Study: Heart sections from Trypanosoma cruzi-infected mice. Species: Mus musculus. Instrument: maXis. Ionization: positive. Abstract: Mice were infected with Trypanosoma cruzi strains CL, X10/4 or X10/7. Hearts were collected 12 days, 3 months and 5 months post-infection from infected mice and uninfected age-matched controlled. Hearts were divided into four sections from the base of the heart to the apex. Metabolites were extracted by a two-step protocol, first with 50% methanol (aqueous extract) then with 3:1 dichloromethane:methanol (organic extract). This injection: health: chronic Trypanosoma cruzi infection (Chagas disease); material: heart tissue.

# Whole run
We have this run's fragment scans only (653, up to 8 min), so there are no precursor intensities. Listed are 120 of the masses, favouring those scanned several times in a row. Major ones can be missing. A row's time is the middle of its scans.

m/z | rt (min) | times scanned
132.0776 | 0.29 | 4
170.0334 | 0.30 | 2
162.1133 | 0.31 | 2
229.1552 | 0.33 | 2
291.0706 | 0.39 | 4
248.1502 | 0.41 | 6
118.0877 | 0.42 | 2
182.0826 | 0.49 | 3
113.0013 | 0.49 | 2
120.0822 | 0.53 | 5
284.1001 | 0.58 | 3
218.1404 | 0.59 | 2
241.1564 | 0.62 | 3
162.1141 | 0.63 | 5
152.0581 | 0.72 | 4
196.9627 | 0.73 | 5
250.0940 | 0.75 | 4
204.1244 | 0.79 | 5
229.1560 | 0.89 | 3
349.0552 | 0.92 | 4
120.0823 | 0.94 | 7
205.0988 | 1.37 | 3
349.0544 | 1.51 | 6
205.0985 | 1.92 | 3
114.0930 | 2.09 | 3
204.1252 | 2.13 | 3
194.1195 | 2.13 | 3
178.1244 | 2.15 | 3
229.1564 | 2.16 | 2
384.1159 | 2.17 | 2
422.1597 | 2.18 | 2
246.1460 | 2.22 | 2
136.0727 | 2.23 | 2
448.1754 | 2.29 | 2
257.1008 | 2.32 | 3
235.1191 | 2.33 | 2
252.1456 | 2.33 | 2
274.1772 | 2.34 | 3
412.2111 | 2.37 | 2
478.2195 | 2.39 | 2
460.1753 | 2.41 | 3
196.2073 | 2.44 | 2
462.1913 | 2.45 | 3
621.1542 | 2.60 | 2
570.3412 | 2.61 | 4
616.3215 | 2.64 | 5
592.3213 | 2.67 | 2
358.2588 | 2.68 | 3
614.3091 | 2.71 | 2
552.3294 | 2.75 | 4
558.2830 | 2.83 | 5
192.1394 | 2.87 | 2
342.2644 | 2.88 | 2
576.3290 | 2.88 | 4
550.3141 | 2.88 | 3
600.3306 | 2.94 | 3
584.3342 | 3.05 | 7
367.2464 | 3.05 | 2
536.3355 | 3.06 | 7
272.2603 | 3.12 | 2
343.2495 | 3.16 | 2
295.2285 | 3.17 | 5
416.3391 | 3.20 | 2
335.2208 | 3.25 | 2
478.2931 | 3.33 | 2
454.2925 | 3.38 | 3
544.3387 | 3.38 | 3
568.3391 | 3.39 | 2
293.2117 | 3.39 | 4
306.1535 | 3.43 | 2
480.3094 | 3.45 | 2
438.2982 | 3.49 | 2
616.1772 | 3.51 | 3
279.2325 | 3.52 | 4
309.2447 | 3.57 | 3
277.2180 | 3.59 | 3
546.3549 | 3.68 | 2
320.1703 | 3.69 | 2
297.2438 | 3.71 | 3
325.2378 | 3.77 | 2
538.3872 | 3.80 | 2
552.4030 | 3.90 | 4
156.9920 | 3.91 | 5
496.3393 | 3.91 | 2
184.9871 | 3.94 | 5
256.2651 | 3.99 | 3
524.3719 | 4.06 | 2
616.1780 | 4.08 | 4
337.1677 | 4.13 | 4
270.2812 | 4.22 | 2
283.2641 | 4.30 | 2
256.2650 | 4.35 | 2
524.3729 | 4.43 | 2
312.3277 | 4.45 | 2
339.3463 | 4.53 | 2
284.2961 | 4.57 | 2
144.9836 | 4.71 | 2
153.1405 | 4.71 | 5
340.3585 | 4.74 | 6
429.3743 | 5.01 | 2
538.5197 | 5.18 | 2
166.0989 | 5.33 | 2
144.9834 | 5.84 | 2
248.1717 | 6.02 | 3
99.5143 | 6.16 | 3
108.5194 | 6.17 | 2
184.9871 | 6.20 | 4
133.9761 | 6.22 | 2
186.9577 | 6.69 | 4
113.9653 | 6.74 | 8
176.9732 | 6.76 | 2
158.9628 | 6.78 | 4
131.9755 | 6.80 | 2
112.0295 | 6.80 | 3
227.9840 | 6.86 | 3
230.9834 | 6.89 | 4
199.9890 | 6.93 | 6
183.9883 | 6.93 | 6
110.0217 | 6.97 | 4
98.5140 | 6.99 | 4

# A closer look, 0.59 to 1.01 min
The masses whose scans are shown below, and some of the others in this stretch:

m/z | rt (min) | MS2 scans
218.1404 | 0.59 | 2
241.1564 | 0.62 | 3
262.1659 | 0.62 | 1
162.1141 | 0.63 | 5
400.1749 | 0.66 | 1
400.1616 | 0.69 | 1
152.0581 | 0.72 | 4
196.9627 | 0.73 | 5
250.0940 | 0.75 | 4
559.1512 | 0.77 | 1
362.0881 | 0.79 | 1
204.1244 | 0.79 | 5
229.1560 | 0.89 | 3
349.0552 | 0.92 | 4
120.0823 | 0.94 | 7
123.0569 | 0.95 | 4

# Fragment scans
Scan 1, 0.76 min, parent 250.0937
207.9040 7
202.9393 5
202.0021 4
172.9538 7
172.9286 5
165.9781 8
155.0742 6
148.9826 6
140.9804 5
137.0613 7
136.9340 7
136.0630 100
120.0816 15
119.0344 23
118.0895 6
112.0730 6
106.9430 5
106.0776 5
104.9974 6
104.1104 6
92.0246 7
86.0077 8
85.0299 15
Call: Fragments: 136.0630 C5H6N5+, 120.0816 C8H10N+, 85.0299 C4H5O2+. Ion formula probably C10H12N5O3+. Estimated probability 0.61.

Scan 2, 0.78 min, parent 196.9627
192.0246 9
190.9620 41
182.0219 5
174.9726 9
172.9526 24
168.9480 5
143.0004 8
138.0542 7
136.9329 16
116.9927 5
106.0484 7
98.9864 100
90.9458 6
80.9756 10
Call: Reads as inorganic or metal-containing ion. Estimated probability 0.80.

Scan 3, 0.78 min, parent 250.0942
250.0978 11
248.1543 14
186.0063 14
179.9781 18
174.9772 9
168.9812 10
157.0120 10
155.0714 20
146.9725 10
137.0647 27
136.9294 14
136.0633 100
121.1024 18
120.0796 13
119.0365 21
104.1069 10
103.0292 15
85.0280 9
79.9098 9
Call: C10H12N5O3+; most likely C10H11N5O3 as [M+H]+. No structure assigned. This scan alone may not settle the call. Estimated probability 0.78.

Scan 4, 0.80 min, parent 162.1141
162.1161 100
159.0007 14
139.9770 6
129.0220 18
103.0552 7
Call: Ion formula probably C7H16NO3+. This scan alone may not settle the call.

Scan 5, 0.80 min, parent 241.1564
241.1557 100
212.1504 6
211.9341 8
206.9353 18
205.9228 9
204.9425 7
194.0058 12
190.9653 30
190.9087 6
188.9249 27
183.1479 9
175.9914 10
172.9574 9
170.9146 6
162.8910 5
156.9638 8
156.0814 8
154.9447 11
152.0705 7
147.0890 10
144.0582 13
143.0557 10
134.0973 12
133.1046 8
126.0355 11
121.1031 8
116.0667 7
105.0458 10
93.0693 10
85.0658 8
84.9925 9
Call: Ion formula probably C12H21N2O3+. This scan alone may not settle the call.

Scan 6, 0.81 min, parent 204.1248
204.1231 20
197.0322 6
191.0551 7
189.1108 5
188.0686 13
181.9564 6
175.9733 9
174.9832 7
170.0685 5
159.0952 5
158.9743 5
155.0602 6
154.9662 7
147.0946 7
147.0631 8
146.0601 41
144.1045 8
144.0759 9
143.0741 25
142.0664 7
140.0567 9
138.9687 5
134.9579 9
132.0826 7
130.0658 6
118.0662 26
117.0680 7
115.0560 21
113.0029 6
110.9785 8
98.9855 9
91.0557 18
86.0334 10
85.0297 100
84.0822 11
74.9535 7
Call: Peaks explained: 118.0662 C8H8N+, 85.0297 C4H5O2+. Ion formula probably C9H18NO4+. Estimated probability 0.66.

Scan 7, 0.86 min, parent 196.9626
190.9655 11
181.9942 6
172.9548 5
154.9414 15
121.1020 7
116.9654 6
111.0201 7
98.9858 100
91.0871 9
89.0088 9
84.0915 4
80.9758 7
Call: Reads as inorganic or metal-containing ion. Estimated probability 0.80.

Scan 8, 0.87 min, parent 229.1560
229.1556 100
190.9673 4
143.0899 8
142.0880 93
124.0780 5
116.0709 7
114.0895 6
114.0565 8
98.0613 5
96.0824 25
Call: Tentatively Tmap, CC(C(=O)N1CCCC1C(=O)[O-])[N+](C)(C)C (C11H21N2O3, [M]+). Estimated probability 0.69.
Ranked candidates: Tmap, CC(C(=O)N1CCCC1C(=O)[O-])[N+](C)(C)C as [M]+ (0.69); C[N+](C)(C)CCC(=O)N1CCCC1C(=O)O as [M]+ (in silico) (0.03); none of these (0.28)

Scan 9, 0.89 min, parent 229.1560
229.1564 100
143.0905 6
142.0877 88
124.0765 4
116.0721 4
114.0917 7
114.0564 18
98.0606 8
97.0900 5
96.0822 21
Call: Tentatively Tmap, CC(C(=O)N1CCCC1C(=O)[O-])[N+](C)(C)C (C11H21N2O3, [M]+). Estimated probability 0.68.
Ranked candidates: Tmap, CC(C(=O)N1CCCC1C(=O)[O-])[N+](C)(C)C as [M]+ (0.68); C[N+](C)(C)CCC(=O)N1CCCC1C(=O)O as [M]+ (in silico) (0.03); none of these (0.29)

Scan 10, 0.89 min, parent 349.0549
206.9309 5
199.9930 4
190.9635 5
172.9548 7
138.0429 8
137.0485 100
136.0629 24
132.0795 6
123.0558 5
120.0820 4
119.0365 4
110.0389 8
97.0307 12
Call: C10H14N4O8P+; most likely C10H13N4O8P as [M+H]+. No structure assigned. Estimated probability 1.00.
Ranked candidates for C10H13N4O8P [M+H]+: Inosine-5'-monophosphate, O=c1nc[nH]c2c1ncn2C1OC(COP(=O)(O)O)C(O)C1O (0.48); Inosine 2'-phosphate, O=c1nc[nH]c2c1ncn2C1OC(CO)C(O)C1OP(=O)(O)O (0.14); inosine 3'-monophosphate, O=P(O)(O)OC1C(CO)OC(n2cnc3c(O)ncnc32)C1O (0.12); O=c1[nH]cnc2c1ncn2C1OC(CO)C(O)(P(=O)(O)O)C1O (0.03); none of these (0.23)

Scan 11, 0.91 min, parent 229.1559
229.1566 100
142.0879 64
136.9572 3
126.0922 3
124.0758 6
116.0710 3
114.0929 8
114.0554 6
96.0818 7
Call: Assigned product ions: 142.0879 C7H12NO2+, 126.0922 C7H12NO+, 124.0758 C7H10NO+, 114.0929 C6H12NO+, 114.0554 C5H8NO2+, 96.0818 C6H10N+. Tentatively Tmap, CC(C(=O)N1CCCC1C(=O)[O-])[N+](C)(C)C (C11H21N2O3, [M]+). Estimated probability 0.67.
Ranked candidates: Tmap, CC(C(=O)N1CCCC1C(=O)[O-])[N+](C)(C)C as [M]+ (0.67); C[N+](C)(C)CCC(=O)N1CCCC1C(=O)O as [M]+ (in silico) (0.03); none of these (0.30)

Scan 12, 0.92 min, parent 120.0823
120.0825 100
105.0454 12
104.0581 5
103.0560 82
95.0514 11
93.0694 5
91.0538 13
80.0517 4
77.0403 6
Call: Ion formula C8H10N+; adduct and structure open. Estimated probability 1.00.

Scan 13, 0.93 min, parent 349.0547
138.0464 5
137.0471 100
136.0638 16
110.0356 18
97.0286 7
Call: Peaks explained: 110.0356 C4H4N3O+, 97.0286 C5H5O2+. Tentatively Inosine-5'-monophosphate, O=c1nc[nH]c2c1ncn2C1OC(COP(=O)(O)O)C(O)C1O (C10H13N4O8P, [M+H]+). Estimated probability 0.64.
Ranked candidates for C10H13N4O8P [M+H]+: Inosine-5'-monophosphate, O=c1nc[nH]c2c1ncn2C1OC(COP(=O)(O)O)C(O)C1O (0.64); none of these (0.36)

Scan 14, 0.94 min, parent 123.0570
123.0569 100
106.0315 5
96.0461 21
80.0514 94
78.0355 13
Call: Precursor loses HCN to 96.0461, HNCO to 80.0514, CH3NO to 78.0355. Low-mass fragments fit 80.0514 C5H6N+.

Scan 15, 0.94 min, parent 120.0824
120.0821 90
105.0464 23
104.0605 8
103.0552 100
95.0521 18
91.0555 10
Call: Ion formula C8H10N+; adduct and structure open. This scan alone may not settle the call. Estimated probability 0.98.

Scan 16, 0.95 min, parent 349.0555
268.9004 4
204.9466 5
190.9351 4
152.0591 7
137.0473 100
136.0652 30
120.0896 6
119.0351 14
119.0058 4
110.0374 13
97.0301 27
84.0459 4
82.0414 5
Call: Assigned ions: 97.0301 C5H5O2+, 84.0459 C4H6NO+. Tentatively Inosine-5'-monophosphate, O=c1nc[nH]c2c1ncn2C1OC(COP(=O)(O)O)C(O)C1O (C10H13N4O8P, [M+H]+). Estimated probability 0.66.
Ranked candidates for C10H13N4O8P [M+H]+: Inosine-5'-monophosphate, O=c1nc[nH]c2c1ncn2C1OC(COP(=O)(O)O)C(O)C1O (0.66); Inosine 2'-phosphate, O=c1nc[nH]c2c1ncn2C1OC(CO)C(O)C1OP(=O)(O)O (0.05); inosine 3'-monophosphate, O=P(O)(O)OC1C(CO)OC(n2cnc3c(O)ncnc32)C1O (0.03); none of these (0.26)

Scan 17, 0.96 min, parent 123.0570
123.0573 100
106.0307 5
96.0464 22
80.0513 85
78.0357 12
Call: Precursor loses HCN to 96.0464, HNCO to 80.0513, CH3NO to 78.0357. Low-mass fragments fit 80.0513 C5H6N+.

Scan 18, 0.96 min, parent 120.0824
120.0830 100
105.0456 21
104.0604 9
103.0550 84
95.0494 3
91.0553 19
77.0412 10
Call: Ion formula C8H10N+; adduct and structure open. Estimated probability 1.00.

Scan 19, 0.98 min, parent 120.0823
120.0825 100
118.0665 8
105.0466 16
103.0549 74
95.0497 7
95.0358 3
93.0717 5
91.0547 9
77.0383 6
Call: Ion formula C8H10N+; adduct and structure open. This scan alone may not settle the call. Estimated probability 0.98.

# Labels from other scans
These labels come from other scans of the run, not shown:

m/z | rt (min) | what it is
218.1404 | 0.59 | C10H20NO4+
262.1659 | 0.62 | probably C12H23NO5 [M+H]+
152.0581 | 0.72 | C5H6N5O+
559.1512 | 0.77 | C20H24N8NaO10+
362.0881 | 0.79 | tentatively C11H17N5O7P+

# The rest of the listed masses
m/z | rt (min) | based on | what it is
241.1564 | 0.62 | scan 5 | tentatively C12H21N2O3+
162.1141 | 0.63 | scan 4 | tentatively C7H16NO3+
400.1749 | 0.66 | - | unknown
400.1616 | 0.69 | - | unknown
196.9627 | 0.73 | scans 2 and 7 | probably an inorganic or metal-containing ion
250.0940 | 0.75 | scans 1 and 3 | probably C10H11N5O3 [M+H]+
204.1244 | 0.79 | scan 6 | tentatively C9H18NO4+
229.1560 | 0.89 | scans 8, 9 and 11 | tentatively Tmap, C11H21N2O3 [M]+
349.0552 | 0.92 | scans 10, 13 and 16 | tentatively Inosine-5'-monophosphate, C10H13N4O8P [M+H]+
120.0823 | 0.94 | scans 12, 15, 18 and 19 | C8H10N+
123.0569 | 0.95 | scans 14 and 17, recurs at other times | unknown (perhaps background, or a peak's tail)